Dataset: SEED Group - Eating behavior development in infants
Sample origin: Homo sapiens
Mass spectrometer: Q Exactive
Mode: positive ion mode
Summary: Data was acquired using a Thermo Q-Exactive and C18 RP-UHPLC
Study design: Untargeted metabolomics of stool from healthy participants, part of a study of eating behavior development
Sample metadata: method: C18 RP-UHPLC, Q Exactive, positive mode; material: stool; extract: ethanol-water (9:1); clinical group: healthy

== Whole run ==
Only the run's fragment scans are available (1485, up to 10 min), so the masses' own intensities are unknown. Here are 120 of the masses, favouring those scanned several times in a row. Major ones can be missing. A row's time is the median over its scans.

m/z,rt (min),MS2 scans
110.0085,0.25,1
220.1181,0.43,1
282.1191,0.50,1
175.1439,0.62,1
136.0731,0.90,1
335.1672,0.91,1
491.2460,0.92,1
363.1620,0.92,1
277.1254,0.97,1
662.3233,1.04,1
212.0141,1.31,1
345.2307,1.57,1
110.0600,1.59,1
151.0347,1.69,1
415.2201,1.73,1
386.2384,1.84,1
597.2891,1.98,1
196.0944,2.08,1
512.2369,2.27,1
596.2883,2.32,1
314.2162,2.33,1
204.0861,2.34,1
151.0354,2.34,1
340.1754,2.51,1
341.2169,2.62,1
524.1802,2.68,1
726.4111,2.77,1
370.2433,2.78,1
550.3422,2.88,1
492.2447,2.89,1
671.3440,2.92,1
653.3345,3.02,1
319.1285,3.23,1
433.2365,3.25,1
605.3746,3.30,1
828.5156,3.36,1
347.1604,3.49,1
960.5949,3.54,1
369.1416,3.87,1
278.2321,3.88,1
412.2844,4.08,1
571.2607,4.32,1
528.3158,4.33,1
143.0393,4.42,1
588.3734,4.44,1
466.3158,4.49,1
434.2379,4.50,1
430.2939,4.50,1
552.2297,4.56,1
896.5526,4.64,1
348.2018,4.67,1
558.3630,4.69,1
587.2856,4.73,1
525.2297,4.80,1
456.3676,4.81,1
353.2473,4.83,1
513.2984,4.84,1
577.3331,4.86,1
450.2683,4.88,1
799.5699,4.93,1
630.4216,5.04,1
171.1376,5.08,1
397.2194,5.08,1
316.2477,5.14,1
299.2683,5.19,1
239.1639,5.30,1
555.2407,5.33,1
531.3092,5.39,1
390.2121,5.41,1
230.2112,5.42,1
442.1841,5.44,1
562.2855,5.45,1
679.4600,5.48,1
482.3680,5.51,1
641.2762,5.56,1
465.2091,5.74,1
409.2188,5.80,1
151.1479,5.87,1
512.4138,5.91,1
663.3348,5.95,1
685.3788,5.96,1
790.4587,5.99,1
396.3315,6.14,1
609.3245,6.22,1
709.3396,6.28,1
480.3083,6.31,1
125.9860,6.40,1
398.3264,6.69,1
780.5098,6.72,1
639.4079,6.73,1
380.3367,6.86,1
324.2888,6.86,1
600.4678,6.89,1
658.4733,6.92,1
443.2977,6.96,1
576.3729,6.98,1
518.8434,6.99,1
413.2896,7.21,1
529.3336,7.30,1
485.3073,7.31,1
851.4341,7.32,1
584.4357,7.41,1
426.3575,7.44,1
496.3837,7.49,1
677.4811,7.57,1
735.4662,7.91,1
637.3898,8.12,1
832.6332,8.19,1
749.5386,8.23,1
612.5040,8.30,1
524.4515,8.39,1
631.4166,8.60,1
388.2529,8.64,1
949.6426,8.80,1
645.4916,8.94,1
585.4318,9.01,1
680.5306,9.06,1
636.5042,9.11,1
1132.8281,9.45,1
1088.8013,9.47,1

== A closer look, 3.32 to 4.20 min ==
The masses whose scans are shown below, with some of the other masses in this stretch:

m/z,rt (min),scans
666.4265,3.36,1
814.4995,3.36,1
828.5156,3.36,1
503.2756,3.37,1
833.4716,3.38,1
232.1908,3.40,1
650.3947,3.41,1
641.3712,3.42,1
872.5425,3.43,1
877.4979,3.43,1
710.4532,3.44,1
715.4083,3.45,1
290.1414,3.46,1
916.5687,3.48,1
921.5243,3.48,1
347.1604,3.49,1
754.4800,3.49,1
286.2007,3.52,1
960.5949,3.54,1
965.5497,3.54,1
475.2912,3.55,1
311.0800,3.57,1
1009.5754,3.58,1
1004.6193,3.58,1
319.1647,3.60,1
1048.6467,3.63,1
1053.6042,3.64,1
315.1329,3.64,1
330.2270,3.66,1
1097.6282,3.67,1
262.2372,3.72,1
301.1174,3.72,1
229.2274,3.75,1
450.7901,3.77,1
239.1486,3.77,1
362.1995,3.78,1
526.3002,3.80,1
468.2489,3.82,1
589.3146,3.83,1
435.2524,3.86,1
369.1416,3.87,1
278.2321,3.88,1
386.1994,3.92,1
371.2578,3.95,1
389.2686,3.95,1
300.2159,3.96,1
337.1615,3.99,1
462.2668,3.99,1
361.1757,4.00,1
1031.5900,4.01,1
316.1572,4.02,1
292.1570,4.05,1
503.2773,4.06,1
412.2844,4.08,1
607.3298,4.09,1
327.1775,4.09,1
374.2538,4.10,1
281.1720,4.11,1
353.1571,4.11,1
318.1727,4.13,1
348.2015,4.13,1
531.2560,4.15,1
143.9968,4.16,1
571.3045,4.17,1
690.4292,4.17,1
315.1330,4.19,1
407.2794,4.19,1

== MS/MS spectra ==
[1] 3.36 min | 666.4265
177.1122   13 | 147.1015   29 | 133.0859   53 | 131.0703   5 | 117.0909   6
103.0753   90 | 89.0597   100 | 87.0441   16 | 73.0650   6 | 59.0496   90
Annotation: Likely formula C29H60O15 ([M+NH4]+, ion C29H64NO15+). (p = 0.99).
Annotated peaks:
- 59.0496: C3H7O+
- 73.0650: C4H9O+
- 87.0441: C4H7O2+
- 89.0597: C4H9O2+
- 103.0753: C5H11O2+
- 117.0909: C6H13O2+
- 131.0703: C6H11O3+
- 147.1015: C7H15O3+
- 177.1122: C8H17O4+
Possible structures for C29H60O15 [M+NH4]+ (probability):
- COCCOCCOCCOCCOCCOCCOCCOCCOCCOCCOCCOCCOCCOCCO (49%)
- other (51%)

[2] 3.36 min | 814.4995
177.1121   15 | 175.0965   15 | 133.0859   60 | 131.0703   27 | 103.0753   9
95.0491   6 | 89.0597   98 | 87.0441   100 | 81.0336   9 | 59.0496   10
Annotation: Likely formula C35H72O19 ([M+NH4]+, ion C35H76NO19+). This scan alone may not settle the call. (p = 0.84).
Annotated peaks:
- 59.0496: C3H7O+
- 81.0336: C5H5O+
- 87.0441: C4H7O2+
- 89.0597: C4H9O2+
- 95.0491: C6H7O+
- 103.0753: C5H11O2+
- 131.0703: C6H11O3+
- 175.0965: C8H15O4+
- 177.1121: C8H17O4+
Possible structures for C35H72O19 [M+NH4]+ (probability):
- OCCOCCOCCOCCOCCOCCOCCOCCOCCOCCOCCOCCOCCOCCOCCOCCOCC(O)CO (in silico) (6%)
- OCCOCCOCCOCCOCC(COCCOCCOCCO)(COCCOCCOCCOCCO)COCCOCCOCCOCCO (4%)
- other (90%)

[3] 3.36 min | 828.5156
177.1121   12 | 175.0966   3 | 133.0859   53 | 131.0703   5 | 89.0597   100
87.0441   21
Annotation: Likely OCCOCCOCCOCCOCCOCCOCCOCCOCCOCCOCCOCCOCCOCCOCCOCCOCCOCCO (C36H74O19, [M+NH4]+). (p = 0.70). Likely class: Organooxygen compounds.
Annotated peaks:
- 87.0441: C4H7O2+
- 89.0597: C4H9O2+ from *CCOCCO
- 131.0703: C6H11O3+
- 177.1121: C8H17O4+ from *CCOCCOCCOCCO
Possible structures for C36H74O19 [M+NH4]+ (probability):
- OCCOCCOCCOCCOCCOCCOCCOCCOCCOCCOCCOCCOCCOCCOCCOCCOCCOCCO (70%)
- other (30%)

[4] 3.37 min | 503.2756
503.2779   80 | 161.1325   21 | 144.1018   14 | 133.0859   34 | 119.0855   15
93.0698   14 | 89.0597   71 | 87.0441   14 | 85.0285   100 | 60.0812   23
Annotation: Candidate ion formulas, none certain: C27H39N2O7+, score 0.12. Small ions: 161.1325 C12H17+, 144.1018 C7H14NO2+, 119.0855 C9H11+, 93.0698 C7H9+, 89.0597 C4H9O2+, 87.0441 C4H7O2+, 85.0285 C4H5O2+, 60.0812 C3H10N+. Commonly read as 89.0597 (polyethylene glycol unit), 85.0285 (the acylcarnitine marker), though other structures fit.

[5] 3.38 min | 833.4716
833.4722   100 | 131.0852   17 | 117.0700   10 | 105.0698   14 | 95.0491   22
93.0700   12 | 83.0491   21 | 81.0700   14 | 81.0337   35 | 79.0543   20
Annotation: Elutes with scan 3, and the two masses fit one molecule, C36H74O19, as [M+NH4]+ there and [M+Na]+ here. Tentatively OCCOCCOCCOCCOCCOCCOCCOCCOCCOCCOCCOCCOCCOCCOCCOCCOCCOCCO (C36H74O19, [M+Na]+). This ion alone may not settle the call. (p = 0.64).
Annotated peaks:
- 79.0543: C6H7+
- 81.0337: C5H5O+
- 81.0700: C6H9+
- 83.0491: C5H7O+
- 93.0700: C7H9+
- 95.0491: C6H7O+
- 105.0698: C8H9+
- 117.0700: C9H9+
- 131.0852: C10H11+
- 833.4722: precursor

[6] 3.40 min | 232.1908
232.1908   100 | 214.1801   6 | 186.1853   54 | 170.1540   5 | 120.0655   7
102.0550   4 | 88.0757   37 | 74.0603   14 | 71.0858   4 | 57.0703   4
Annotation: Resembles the [M+H]+ spectrum of a known compound (CCCCCCCCNC(CO)C(=O)O, m/z 218.1751); the precursor differs by +CH2. That gives C12H25NO3 ([M+H]+). Likely change: one more CH2 (methylated form or homolog). Treat the relationship as a lead only.
Annotated peaks:
- 57.0703: C4H9+
- 71.0858: C5H11+
- 74.0603: C3H8NO+
- 88.0757: C4H10NO+
- 102.0550: C4H8NO2+
- 120.0655: C4H10NO3+
- 186.1853: C11H24NO+ (CH2O2 lost)
- 214.1801: C12H24NO2+ (H2O lost)
- 232.1908: precursor

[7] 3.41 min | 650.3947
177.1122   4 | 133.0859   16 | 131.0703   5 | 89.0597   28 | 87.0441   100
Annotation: Likely CC(=O)OCCOCCOCCOCCOCCOCCOCCOCCOCCOCCOCCOCCOCCO (C28H56O15, [M+NH4]+). (p = 0.75).
Annotated peaks:
- 87.0441: C4H7O2+
- 89.0597: C4H9O2+
- 131.0703: C6H11O3+
Possible structures for C28H56O15 [M+NH4]+ (probability):
- CC(=O)OCCOCCOCCOCCOCCOCCOCCOCCOCCOCCOCCOCCOCCO (75%)
- other (25%)

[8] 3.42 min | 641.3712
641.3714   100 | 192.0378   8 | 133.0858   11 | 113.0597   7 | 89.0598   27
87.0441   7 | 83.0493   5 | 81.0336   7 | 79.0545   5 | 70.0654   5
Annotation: Small ions: 113.0597 C6H9O2+, 89.0598 C4H9O2+, 87.0441 C4H7O2+, 83.0493 C5H7O+, 81.0336 C5H5O+, 79.0545 C6H7+, 70.0654 C4H8N+. Commonly read as 89.0598 (polyethylene glycol unit), 70.0654 (proline immonium), though other structures fit.

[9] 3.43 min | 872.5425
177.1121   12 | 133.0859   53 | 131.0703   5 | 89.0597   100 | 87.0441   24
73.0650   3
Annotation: Likely OCCOCCOCCOCCOCCOCCOCCOCCOCCOCCOCCOCCOCCOCCOCCOCCOCCOCCOCCO (C38H78O20, [M+NH4]+). (p = 0.73).
Annotated peaks:
- 87.0441: C4H7O2+
- 89.0597: C4H9O2+ from *CCOCCO
- 131.0703: C6H11O3+
- 177.1121: C8H17O4+ from *CCOCCOCCOCCO
Possible structures for C38H78O20 [M+NH4]+ (probability):
- OCCOCCOCCOCCOCCOCCOCCOCCOCCOCCOCCOCCOCCOCCOCCOCCOCCOCCOCCO (73%)
- other (27%)

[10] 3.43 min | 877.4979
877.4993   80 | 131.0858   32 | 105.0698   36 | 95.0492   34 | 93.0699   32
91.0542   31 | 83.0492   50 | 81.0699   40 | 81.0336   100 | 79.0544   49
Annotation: Comes out with scan 9, and the two masses fit one molecule, C38H78O20, as [M+NH4]+ there and [M+Na]+ here. Without that clue: Likely formula C20H38O10 ([2M+H]+, ion C40H77O20+). This ion alone may not settle the call. (p = 0.72).
Annotated peaks:
- 79.0544: C6H7+
- 81.0336: C5H5O+
- 81.0699: C6H9+
- 83.0492: C5H7O+
- 91.0542: C7H7+
- 93.0699: C7H9+
- 95.0492: C6H7O+
- 105.0698: C8H9+
- 131.0858: C10H11+
- 877.4993: precursor

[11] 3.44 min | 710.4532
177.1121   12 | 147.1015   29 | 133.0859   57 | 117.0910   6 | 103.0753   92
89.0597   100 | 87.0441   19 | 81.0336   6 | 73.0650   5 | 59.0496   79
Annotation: Tentatively COCCOCCOCCOCCOCCOCCOCCOCCOCCOCCOCCOCCOCCOCCOCCO (C31H64O16, [M+NH4]+). (p = 0.59). Likely class: Organooxygen compounds.
Annotated peaks:
- 59.0496: C3H7O+
- 73.0650: C4H9O+
- 81.0336: C5H5O+
- 87.0441: C4H7O2+
- 89.0597: C4H9O2+
- 103.0753: C5H11O2+
- 117.0910: C6H13O2+
- 147.1015: C7H15O3+
- 177.1121: C8H17O4+
Possible structures for C31H64O16 [M+NH4]+ (probability):
- COCCOCCOCCOCCOCCOCCOCCOCCOCCOCCOCCOCCOCCOCCOCCO (59%)
- other (41%)

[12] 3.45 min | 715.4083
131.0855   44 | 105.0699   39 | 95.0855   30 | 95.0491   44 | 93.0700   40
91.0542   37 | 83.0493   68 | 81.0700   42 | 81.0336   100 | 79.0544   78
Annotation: Elutes with scan 11, and together they fit one molecule, C31H64O16, as [M+NH4]+ there and [M+Na]+ here. Tentatively COCCOCCOCCOCCOCCOCCOCCOCCOCCOCCOCCOCCOCCOCCOCCO (C31H64O16, [M+Na]+). This ion alone may not settle the call. (p = 0.57).
Annotated peaks:
- 79.0544: C6H7+
- 81.0336: C5H5O+
- 81.0700: C6H9+
- 83.0493: C5H7O+
- 91.0542: C7H7+
- 93.0700: C7H9+
- 95.0491: C6H7O+
- 95.0855: C7H11+
- 105.0699: C8H9+
- 131.0855: C10H11+

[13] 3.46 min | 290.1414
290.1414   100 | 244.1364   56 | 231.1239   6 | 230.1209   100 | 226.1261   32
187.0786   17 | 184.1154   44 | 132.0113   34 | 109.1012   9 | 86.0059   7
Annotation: Likely formula C13H23NO4S ([M+H]+, ion C13H24NO4S+). (p = 0.71).
Annotated peaks:
- 86.0059: C3H4NS+
- 109.1012: C8H13+
- 132.0113: C4H6NO2S+
- 184.1154: C10H18NS+
- 187.0786: C9H15O2S+
- 226.1261: C12H20NOS+ (CH2O2 + H2O lost)
- 230.1209: C11H20NO2S+ (C2H4O2 lost)
- 244.1364: C12H22NO2S+ (CH2O2 lost)
- 290.1414: precursor

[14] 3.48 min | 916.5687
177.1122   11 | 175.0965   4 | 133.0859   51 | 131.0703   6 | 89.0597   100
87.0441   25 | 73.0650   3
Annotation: Likely OCCOCCOCCOCCOCCOCCOCCOCCOCCOCCOCCOCCOCCOCCOCCOCCOCCOCCOCCOCCO (C40H82O21, [M+NH4]+). (p = 0.77).
Annotated peaks:
- 87.0441: C4H7O2+
- 89.0597: C4H9O2+ from *CCOCCO
- 131.0703: C6H11O3+
- 177.1122: C8H17O4+ from *CCOCCOCCOCCO
Possible structures for C40H82O21 [M+NH4]+ (probability):
- OCCOCCOCCOCCOCCOCCOCCOCCOCCOCCOCCOCCOCCOCCOCCOCCOCCOCCOCCOCCO (77%)
- other (23%)

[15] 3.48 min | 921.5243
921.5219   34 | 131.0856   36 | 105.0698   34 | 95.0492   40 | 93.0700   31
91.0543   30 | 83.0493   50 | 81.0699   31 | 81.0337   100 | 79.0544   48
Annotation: Appears at about the same time as scan 14, and together they fit one molecule, C40H82O21, as [M+NH4]+ there and [M+Na]+ here. Tentatively OCCOCCOCCOCCOCCOCCOCCOCCOCCOCCOCCOCCOCCOCCOCCOCCOCCOCCOCCOCCO (C40H82O21, [M+Na]+). This scan alone may not settle the call. (p = 0.60).
Annotated peaks:
- 79.0544: C6H7+
- 81.0337: C5H5O+
- 81.0699: C6H9+
- 83.0493: C5H7O+
- 91.0543: C7H7+
- 93.0700: C7H9+
- 95.0492: C6H7O+
- 105.0698: C8H9+
- 131.0856: C10H11+
- 921.5219: precursor
Possible structures for C40H82O21 [M+Na]+ (probability):
- OCCOCCOCCOCCOCCOCCOCCOCCOCCOCCOCCOCCOCCOCCOCCOCCOCCOCCOCCOCCO (60%)
- other (40%)

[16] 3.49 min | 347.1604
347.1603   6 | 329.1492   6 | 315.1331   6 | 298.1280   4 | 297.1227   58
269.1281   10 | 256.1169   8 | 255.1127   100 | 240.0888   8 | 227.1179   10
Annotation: Likely formula C18H22N2O5 ([M+H]+, ion C18H23N2O5+). (p = 0.81).
Annotated peaks:
- 227.1179: C14H15N2O+
- 255.1127: C15H15N2O2+ (C3H8O3 lost)
- 269.1281: C16H17N2O2+ (C2H6O3 lost)
- 297.1227: C17H17N2O3+
- 315.1331: C17H19N2O4+ (CH4O lost)
- 329.1492: C18H21N2O4+ (H2O lost)
- 347.1603: precursor

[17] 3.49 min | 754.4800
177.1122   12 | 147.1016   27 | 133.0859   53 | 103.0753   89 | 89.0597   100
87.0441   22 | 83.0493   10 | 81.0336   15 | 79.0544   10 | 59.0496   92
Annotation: Small ions: 147.1016 C7H15O3+, 103.0753 C5H11O2+, 89.0597 C4H9O2+, 87.0441 C4H7O2+, 83.0493 C5H7O+, 81.0336 C5H5O+, 79.0544 C6H7+, 59.0496 C3H7O+. Commonly read as 89.0597 (polyethylene glycol unit), though other structures fit.

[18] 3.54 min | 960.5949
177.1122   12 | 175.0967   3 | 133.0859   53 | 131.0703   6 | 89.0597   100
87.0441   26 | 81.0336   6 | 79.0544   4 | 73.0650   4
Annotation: Likely OCCOCCOCCOCCOCCOCCOCCOCCOCCOCCOCCOCCOCCOCCOCCOCCOCCOCCOCCOCCOCCO (C42H86O22, [M+NH4]+). This scan alone may not settle the call. (p = 0.71).
Annotated peaks:
- 81.0336: C5H5O+
- 87.0441: C4H7O2+
- 89.0597: C4H9O2+ from *CCOCCO
- 131.0703: C6H11O3+
- 177.1122: C8H17O4+ from *CCOCCOCCOCCO
Possible structures for C42H86O22 [M+NH4]+ (probability):
- OCCOCCOCCOCCOCCOCCOCCOCCOCCOCCOCCOCCOCCOCCOCCOCCOCCOCCOCCOCCOCCO (71%)
- other (29%)

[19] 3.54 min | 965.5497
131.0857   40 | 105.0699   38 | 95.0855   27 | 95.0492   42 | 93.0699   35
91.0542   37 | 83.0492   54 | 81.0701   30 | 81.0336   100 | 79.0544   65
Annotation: Comes out with scan 18, and together they fit one molecule, C42H86O22, as [M+NH4]+ there and [M+Na]+ here. From this scan alone: Likely formula C22H42O11 ([2M+H]+, ion C44H85O22+). This ion alone may not settle the call. (p = 0.75).
Annotated peaks:
- 79.0544: C6H7+
- 81.0336: C5H5O+
- 81.0701: C6H9+
- 83.0492: C5H7O+
- 91.0542: C7H7+
- 93.0699: C7H9+
- 95.0492: C6H7O+
- 95.0855: C7H11+
- 105.0699: C8H9+
- 131.0857: C10H11+

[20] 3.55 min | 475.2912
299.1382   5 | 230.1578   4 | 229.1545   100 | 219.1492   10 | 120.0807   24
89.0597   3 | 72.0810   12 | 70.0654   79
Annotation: Likely formula C25H38N4O5 ([M+H]+, ion C25H39N4O5+). (p = 1.00).
Annotated peaks:
- 70.0654: C4H8N+
- 72.0810: C4H10N+
- 120.0807: C8H10N+
- 219.1492: C13H19N2O+
- 229.1545: C11H21N2O3+
- 299.1382: C17H19N2O3+
Possible structures for C25H38N4O5 [M+H]+ (probability):
- CCC(C)C(NC(=O)C1CCCN1C(=O)C(Cc1ccccc1)NC(=O)C(N)C(C)C)C(=O)O (in silico) (8%)
- CC(C)CC(NC(=O)C1CCCN1C(=O)C(Cc1ccccc1)NC(=O)C(N)C(C)C)C(=O)O (in silico) (7%)
- other (85%)

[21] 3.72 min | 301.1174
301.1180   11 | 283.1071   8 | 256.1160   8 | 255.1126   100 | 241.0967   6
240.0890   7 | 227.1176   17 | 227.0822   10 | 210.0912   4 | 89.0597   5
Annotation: Likely formula C16H16N2O4 ([M+H]+, ion C16H17N2O4+). (p = 0.83).
Annotated peaks:
- 227.0822: C13H11N2O2+ (C3H6O2 lost)
- 227.1176: C14H15N2O+ (C2H2O3 lost)
- 241.0967: C14H13N2O2+ (C2H4O2 lost)
- 255.1126: C15H15N2O2+ (CH2O2 lost)
- 283.1071: C16H15N2O3+ (H2O lost)
- 301.1180: precursor
Possible structures for C16H16N2O4 [M+H]+ (probability):
- C=CC1=C(C)C(=CC2=C(C)C(=CCC(=O)O)C(=O)N2)NC1=O (in silico) (5%)
- C=CC1=C(C)C(=O)NC1=CC1=C(C)C(=CCC(=O)O)C(=O)N1 (in silico) (5%)
- other (90%)

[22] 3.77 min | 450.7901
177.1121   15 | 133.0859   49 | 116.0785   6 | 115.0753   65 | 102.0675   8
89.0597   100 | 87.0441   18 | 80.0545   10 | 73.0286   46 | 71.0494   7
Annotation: Small ions: 115.0753 C6H11O2+, 89.0597 C4H9O2+, 87.0441 C4H7O2+, 73.0286 C3H5O2+, 71.0494 C4H7O+. Commonly read as 89.0597 (polyethylene glycol unit), though other structures fit.

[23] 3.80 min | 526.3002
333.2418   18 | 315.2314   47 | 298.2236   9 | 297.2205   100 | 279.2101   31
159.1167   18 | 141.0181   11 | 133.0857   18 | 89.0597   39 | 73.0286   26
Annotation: Likely formula C27H40O9 ([M+NH4]+, ion C27H44NO9+). (p = 0.97). Likely class: Steroids and steroid derivatives.
Annotated peaks:
- 73.0286: C3H5O2+
- 89.0597: C4H9O2+
- 141.0181: C6H5O4+
- 159.1167: C12H15+
- 279.2101: C21H27+
- 297.2205: C21H29O+
- 315.2314: C21H31O2+
- 333.2418: C21H33O3+

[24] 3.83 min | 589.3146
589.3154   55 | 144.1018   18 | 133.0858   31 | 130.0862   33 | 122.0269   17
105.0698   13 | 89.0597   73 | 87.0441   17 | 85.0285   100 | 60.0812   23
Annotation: Small ions: 144.1018 C7H14NO2+, 130.0862 C6H12NO2+, 105.0698 C8H9+, 89.0597 C4H9O2+, 87.0441 C4H7O2+, 85.0285 C4H5O2+, 60.0812 C3H10N+. Commonly read as 89.0597 (polyethylene glycol unit), 85.0285 (the acylcarnitine marker), though other structures fit.

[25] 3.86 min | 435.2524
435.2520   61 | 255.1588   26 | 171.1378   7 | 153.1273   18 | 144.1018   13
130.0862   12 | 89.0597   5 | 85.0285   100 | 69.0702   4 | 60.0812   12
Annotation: Candidate ion formulas, none certain: C20H39N2O6S+, score 0.23. Small ions: 171.1378 C10H19O2+, 153.1273 C10H17O+, 144.1018 C7H14NO2+, 130.0862 C6H12NO2+, 89.0597 C4H9O2+, 85.0285 C4H5O2+, 60.0812 C3H10N+. Commonly read as 85.0285 (the acylcarnitine marker), though other structures fit.

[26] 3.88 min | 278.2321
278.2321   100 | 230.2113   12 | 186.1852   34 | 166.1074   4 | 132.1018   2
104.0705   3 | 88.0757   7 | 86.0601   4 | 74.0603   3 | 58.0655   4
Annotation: The ion is C14H32NO4+. (p = 0.97). Likely class: Organonitrogen compounds.
Annotated peaks:
- 58.0655: C3H8N+
- 74.0603: C3H8NO+
- 86.0601: C4H8NO+
- 88.0757: C4H10NO+
- 104.0705: C4H10NO2+
- 132.1018: C6H14NO2+
- 166.1074: C6H16NO4+
- 186.1852: C11H24NO+ (C3H8O3 lost)
- 230.2113: C13H28NO2+ (CH4O2 lost)
- 278.2321: precursor

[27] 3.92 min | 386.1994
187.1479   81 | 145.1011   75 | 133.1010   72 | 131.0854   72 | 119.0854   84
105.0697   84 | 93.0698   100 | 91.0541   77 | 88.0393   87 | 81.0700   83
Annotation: Likely formula C19H31NO5S ([M+H]+, ion C19H32NO5S+). (p = 0.75).
Annotated peaks:
- 81.0700: C6H9+
- 88.0393: C3H6NO2+
- 91.0541: C7H7+
- 93.0698: C7H9+
- 105.0697: C8H9+
- 119.0854: C9H11+
- 131.0854: C10H11+
- 145.1011: C11H13+
- 187.1479: C14H19+
Possible structures for C19H31NO5S [M+H]+ (probability):
- CC1CCCC=CC2CCCC2C(O)C(SCC(N)C(=O)O)CC(=O)O1 (in silico) (15%)
- other (85%)

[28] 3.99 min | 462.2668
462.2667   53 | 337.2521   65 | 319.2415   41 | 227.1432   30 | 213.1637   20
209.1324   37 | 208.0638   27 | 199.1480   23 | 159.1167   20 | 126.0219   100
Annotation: Ion formula probably C26H40NO4S+. (p = 0.64).
Annotated peaks:
- 126.0219: C2H8NO3S+
- 159.1167: C12H15+
- 199.1480: C15H19+
- 208.0638: C7H14NO4S+
- 209.1324: C16H17+
- 213.1637: C16H21+
- 227.1432: C16H19O+
- 319.2415: C24H31+
- 337.2521: C24H33O+
- 462.2667: precursor

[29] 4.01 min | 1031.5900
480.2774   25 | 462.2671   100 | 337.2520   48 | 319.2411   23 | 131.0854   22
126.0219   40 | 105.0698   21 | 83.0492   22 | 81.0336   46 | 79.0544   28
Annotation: The ion is C52H91N2O14S2+. (p = 0.98).
Annotated peaks:
- 79.0544: C6H7+
- 81.0336: C5H5O+
- 83.0492: C5H7O+
- 105.0698: C8H9+
- 126.0219: C2H8NO3S+
- 131.0854: C10H11+
- 462.2671: C26H40NO4S+
- 480.2774: C26H42NO5S+
Possible structures for C26H45NO7S [2M+H]+ (probability):
- Taurocholic acid, CC(CCC(=O)NCCS(=O)(=O)O)C1CCC2C3C(O)CC4CC(O)CCC4(C)C3CC(O)C12C (19%)
- CC(CCC(=O)NCCS(=O)(=O)O)C1CCC2C3(O)CCC4CC(O)CCC4(C)C3CC(O)C12C (5%)
- other (76%)

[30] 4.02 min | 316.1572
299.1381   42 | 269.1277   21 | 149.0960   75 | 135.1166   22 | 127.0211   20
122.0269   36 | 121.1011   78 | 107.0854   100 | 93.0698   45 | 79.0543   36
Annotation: Ion formula probably C15H26NO4S+. (p = 0.83).
Annotated peaks:
- 79.0543: C6H7+
- 93.0698: C7H9+
- 107.0854: C8H11+
- 121.1011: C9H13+
- 122.0269: C3H8NO2S+
- 127.0211: C6H7OS+
- 135.1166: C10H15+
- 149.0960: C10H13O+

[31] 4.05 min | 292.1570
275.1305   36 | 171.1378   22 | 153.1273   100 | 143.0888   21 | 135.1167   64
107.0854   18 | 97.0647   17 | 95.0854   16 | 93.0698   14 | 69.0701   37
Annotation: The ion is C13H26NO4S+. (p = 0.99). Likely class: Carboxylic acids and derivatives.
Annotated peaks:
- 69.0701: C5H9+
- 93.0698: C7H9+
- 95.0854: C7H11+
- 97.0647: C6H9O+
- 107.0854: C8H11+
- 135.1167: C10H15+
- 143.0888: C8H15S+
- 153.1273: C10H17O+
- 171.1378: C10H19O2+
- 275.1305: C13H23O4S+ (NH3 lost)

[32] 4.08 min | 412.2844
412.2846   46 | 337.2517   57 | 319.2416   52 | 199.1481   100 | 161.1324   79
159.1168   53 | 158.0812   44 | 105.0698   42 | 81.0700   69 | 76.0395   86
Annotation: Level 3: related to the [M+H-2H2O]+ ion of Glycoursodeoxycholic acid, CC(CCC(=O)NCC(=O)O)C1CCC2C3C(O)CC4CC(O)CCC4(C)C3CCC12C, with -H2 (-2.0157 Da). Ion formula C26H38NO3+. The scaffold is a hypothesis.
Annotated peaks:
- 76.0395: C2H6NO2+
- 81.0700: C6H9+
- 105.0698: C8H9+
- 158.0812: C7H12NO3+
- 159.1168: C12H15+
- 161.1324: C12H17+
- 199.1481: C15H19+
- 319.2416: C24H31+ (C2H7NO3 lost)
- 337.2517: C24H33O+ (C2H5NO2 lost)
- 412.2846: precursor

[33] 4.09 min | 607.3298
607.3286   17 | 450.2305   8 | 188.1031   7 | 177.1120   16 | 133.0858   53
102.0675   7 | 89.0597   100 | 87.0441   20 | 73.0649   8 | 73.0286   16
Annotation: Ion formula probably C29H51O13+. This scan alone may not settle the call. (p = 0.83).
Annotated peaks:
- 73.0286: C3H5O2+
- 73.0649: C4H9O+
- 87.0441: C4H7O2+
- 89.0597: C4H9O2+
- 177.1120: C8H17O4+
- 607.3286: precursor
Possible structures for C29H50O13 [M+H]+ (probability):
- O=Cc1ccc(OCCOCCOCCOCCOCCOCCOCCOCCOCCOCCOCCO)cc1 (15%)
- other (85%)

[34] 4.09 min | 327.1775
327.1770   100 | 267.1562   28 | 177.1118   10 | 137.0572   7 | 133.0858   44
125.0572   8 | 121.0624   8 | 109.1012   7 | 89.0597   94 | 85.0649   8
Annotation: Likely formula C15H28O6 ([M+Na]+, ion C15H28NaO6+). (p = 0.78).
Annotated peaks:
- 85.0649: C5H9O+
- 89.0597: C4H9O2+
- 109.1012: C8H13+
- 121.0624: C6H10NaO+
- 125.0572: C5H10NaO2+
- 137.0572: C6H10NaO2+
- 177.1118: C8H17O4+
- 267.1562: C13H24NaO4+ (C2H4O2 lost)
- 327.1770: precursor

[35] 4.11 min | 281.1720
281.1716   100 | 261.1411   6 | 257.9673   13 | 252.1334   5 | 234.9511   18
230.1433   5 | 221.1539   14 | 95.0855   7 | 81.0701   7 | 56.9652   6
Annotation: Small ions: 95.0855 C7H11+, 81.0701 C6H9+.

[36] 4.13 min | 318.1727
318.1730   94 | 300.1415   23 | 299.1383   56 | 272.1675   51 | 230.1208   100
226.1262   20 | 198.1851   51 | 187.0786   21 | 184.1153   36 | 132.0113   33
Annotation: Likely formula C15H27NO4S ([M+H]+, ion C15H28NO4S+). (p = 0.88).
Annotated peaks:
- 132.0113: C4H6NO2S+
- 184.1153: C10H18NS+
- 187.0786: C9H15O2S+
- 198.1851: C12H24NO+
- 226.1262: C12H20NOS+ (C3H8O3 lost)
- 230.1208: C11H20NO2S+ (C4H8O2 lost)
- 272.1675: C14H26NO2S+ (CH2O2 lost)
- 318.1730: precursor

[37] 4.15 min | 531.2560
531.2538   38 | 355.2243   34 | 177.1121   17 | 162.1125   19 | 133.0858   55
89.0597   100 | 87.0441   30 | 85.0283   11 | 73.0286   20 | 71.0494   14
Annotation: Likely formula C27H40O9 ([M+Na]+, ion C27H40NaO9+). (p = 0.91).
Annotated peaks:
- 71.0494: C4H7O+
- 73.0286: C3H5O2+
- 85.0283: C4H5O2+
- 87.0441: C4H7O2+
- 89.0597: C4H9O2+
- 177.1121: C8H17O4+
- 355.2243: C21H32NaO3+
- 531.2538: precursor
Possible structures for C27H40O9 [M+Na]+ (probability):
- CC12CCC(O)CC1=CCC1C2CCC2(C)C(C(=O)COC3OC(C(=O)O)C(O)C(O)C3O)CCC12 (39%)
- CC(=O)C1(O)CCC2C3CCC4CC(OC5OC(C(=O)O)C(O)C(O)C5O)=CCC4(C)C3CCC21C (4%)
- other (57%)

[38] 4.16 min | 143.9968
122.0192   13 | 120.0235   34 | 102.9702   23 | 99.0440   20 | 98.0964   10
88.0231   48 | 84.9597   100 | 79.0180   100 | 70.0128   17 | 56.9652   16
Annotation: Likely inorganic or metal-containing ion. This scan alone may not settle the call. (p = 0.78)

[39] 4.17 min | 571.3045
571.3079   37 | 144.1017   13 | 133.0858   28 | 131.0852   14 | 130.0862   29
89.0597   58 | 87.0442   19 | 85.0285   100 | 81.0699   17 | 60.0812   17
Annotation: Candidate ion formulas, none certain: C28H47N2O8S+, score 0.43. Small ions: 144.1017 C7H14NO2+, 131.0852 C10H11+, 130.0862 C6H12NO2+, 89.0597 C4H9O2+, 87.0442 C4H7O2+, 85.0285 C4H5O2+, 81.0699 C6H9+, 60.0812 C3H10N+. Commonly read as 89.0597 (polyethylene glycol unit), 85.0285 (the acylcarnitine marker), though other structures fit.

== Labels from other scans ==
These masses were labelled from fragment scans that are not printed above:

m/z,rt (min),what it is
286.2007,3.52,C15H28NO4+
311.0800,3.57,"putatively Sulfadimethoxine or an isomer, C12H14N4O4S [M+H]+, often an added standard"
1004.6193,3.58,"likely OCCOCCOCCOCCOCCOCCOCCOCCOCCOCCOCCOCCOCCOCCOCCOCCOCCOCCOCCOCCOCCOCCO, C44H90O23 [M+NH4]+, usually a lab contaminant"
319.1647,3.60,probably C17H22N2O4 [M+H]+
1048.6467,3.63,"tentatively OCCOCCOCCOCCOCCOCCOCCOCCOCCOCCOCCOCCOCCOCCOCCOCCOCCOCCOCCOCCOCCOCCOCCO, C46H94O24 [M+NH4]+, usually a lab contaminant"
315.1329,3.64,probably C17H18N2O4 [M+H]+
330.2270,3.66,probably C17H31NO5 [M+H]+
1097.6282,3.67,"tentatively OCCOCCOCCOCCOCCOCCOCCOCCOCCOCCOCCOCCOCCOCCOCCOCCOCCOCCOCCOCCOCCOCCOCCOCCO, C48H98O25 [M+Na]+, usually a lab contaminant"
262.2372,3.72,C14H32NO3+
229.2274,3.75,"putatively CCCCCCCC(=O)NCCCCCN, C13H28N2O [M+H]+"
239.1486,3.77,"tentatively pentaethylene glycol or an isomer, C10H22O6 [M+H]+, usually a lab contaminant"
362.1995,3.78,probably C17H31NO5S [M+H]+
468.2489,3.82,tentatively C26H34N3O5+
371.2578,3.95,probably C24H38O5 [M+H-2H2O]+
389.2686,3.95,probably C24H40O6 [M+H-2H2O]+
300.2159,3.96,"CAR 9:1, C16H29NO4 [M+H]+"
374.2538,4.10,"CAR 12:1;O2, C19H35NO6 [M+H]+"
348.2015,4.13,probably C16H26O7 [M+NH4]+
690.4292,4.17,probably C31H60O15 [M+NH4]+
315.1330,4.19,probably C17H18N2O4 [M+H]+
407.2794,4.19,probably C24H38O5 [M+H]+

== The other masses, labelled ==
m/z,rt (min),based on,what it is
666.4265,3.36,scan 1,"probably C29H60O15 [M+NH4]+, in a PEG-type series, so probably a contaminant"
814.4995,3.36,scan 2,probably C35H72O19 [M+NH4]+
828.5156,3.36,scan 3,"likely OCCOCCOCCOCCOCCOCCOCCOCCOCCOCCOCCOCCOCCOCCOCCOCCOCCOCCO, C36H74O19 [M+NH4]+, usually a lab contaminant"
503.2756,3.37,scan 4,unassigned
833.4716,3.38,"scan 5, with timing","probably [M+Na]+ of the molecule that gives 828.5156 (C36H74O19), usually a lab contaminant"
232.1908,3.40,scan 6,probably C12H25NO3 [M+H]+
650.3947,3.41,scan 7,"likely CC(=O)OCCOCCOCCOCCOCCOCCOCCOCCOCCOCCOCCOCCOCCO, C28H56O15 [M+NH4]+, usually a lab contaminant"
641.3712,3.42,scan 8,unassigned
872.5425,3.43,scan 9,"likely OCCOCCOCCOCCOCCOCCOCCOCCOCCOCCOCCOCCOCCOCCOCCOCCOCCOCCOCCO, C38H78O20 [M+NH4]+, usually a lab contaminant"
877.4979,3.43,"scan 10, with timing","probably C20H38O10 [2M+H]+, though it may just be [M+Na]+ of the molecule that gives 872.5425 (C38H78O20), usually a lab contaminant"
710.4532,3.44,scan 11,"tentatively COCCOCCOCCOCCOCCOCCOCCOCCOCCOCCOCCOCCOCCOCCOCCO, C31H64O16 [M+NH4]+, usually a lab contaminant"
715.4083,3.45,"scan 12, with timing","probably [M+Na]+ of the molecule that gives 710.4532 (C31H64O16), usually a lab contaminant"
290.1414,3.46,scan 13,probably C13H23NO4S [M+H]+
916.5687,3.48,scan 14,"likely OCCOCCOCCOCCOCCOCCOCCOCCOCCOCCOCCOCCOCCOCCOCCOCCOCCOCCOCCOCCO, C40H82O21 [M+NH4]+, usually a lab contaminant"
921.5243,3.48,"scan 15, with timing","probably [M+Na]+ of the molecule that gives 916.5687 (C40H82O21), usually a lab contaminant"
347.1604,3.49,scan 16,probably C18H22N2O5 [M+H]+
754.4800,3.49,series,"likely an ethoxylated polymer, in a series 44.026 Da apart in neutral mass"
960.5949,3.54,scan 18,"likely OCCOCCOCCOCCOCCOCCOCCOCCOCCOCCOCCOCCOCCOCCOCCOCCOCCOCCOCCOCCOCCO, C42H86O22 [M+NH4]+, usually a lab contaminant"
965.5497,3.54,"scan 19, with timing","probably C22H42O11 [2M+H]+, though it may just be [M+Na]+ of the molecule that gives 960.5949 (C42H86O22), usually a lab contaminant"
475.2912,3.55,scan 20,probably C25H38N4O5 [M+H]+
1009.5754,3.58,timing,"probably [M+Na]+ of the molecule that gives 1004.6193 (C44H90O23), usually a lab contaminant"
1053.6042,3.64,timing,"probably [M+Na]+ of the molecule that gives 1048.6467 (C46H94O24), usually a lab contaminant"
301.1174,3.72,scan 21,probably C16H16N2O4 [M+H]+
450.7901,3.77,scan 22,unassigned
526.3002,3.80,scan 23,probably C27H40O9 [M+NH4]+
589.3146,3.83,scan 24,unassigned
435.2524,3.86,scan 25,unassigned
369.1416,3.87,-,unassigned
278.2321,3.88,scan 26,C14H32NO4+
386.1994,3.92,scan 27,probably C19H31NO5S [M+H]+
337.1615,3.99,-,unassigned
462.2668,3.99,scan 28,tentatively C26H40NO4S+
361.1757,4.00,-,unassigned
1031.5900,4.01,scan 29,C52H91N2O14S2+
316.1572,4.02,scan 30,tentatively C15H26NO4S+
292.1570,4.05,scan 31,C13H26NO4S+
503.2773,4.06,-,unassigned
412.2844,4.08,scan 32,C26H38NO3+
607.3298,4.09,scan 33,tentatively C29H51O13+
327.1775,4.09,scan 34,probably C15H28O6 [M+Na]+
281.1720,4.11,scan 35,unassigned
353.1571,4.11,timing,probably [M+Na]+ of the molecule that gives 348.2015 (C16H26O7)
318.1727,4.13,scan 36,probably C15H27NO4S [M+H]+
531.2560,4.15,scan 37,probably C27H40O9 [M+Na]+
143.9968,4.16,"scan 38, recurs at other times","probably an inorganic or metal-containing ion (perhaps background, or a peak's tail)"
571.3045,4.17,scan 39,unassigned

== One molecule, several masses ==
- At 3.36 min, 2 masses probably come from one molecule, likely OCCOCCOCCOCCOCCOCCOCCOCCOCCOCCOCCOCCOCCOCCOCCOCCOCCOCCO (C36H74O19), usually a lab contaminant: 828.5156 [M+NH4]+ and 833.4716 [M+Na]+.
- At 3.44 min, 2 masses probably come from one molecule, tentatively COCCOCCOCCOCCOCCOCCOCCOCCOCCOCCOCCOCCOCCOCCOCCO (C31H64O16), usually a lab contaminant: 710.4532 [M+NH4]+ and 715.4083 [M+Na]+.
- At 3.48 min, 2 masses probably come from one molecule, likely OCCOCCOCCOCCOCCOCCOCCOCCOCCOCCOCCOCCOCCOCCOCCOCCOCCOCCOCCOCCO (C40H82O21), usually a lab contaminant: 916.5687 [M+NH4]+ and 921.5243 [M+Na]+.
- At 3.58 min, 2 masses probably come from one molecule, likely OCCOCCOCCOCCOCCOCCOCCOCCOCCOCCOCCOCCOCCOCCOCCOCCOCCOCCOCCOCCOCCOCCO (C44H90O23), usually a lab contaminant: 1004.6193 [M+NH4]+ and 1009.5754 [M+Na]+.
- At 3.63 min, 2 masses probably come from one molecule, tentatively OCCOCCOCCOCCOCCOCCOCCOCCOCCOCCOCCOCCOCCOCCOCCOCCOCCOCCOCCOCCOCCOCCOCCO (C46H94O24), usually a lab contaminant: 1048.6467 [M+NH4]+ and 1053.6042 [M+Na]+.
- At 4.13 min, 2 masses probably come from one molecule, C16H26O7: 348.2015 [M+NH4]+ and 353.1571 [M+Na]+.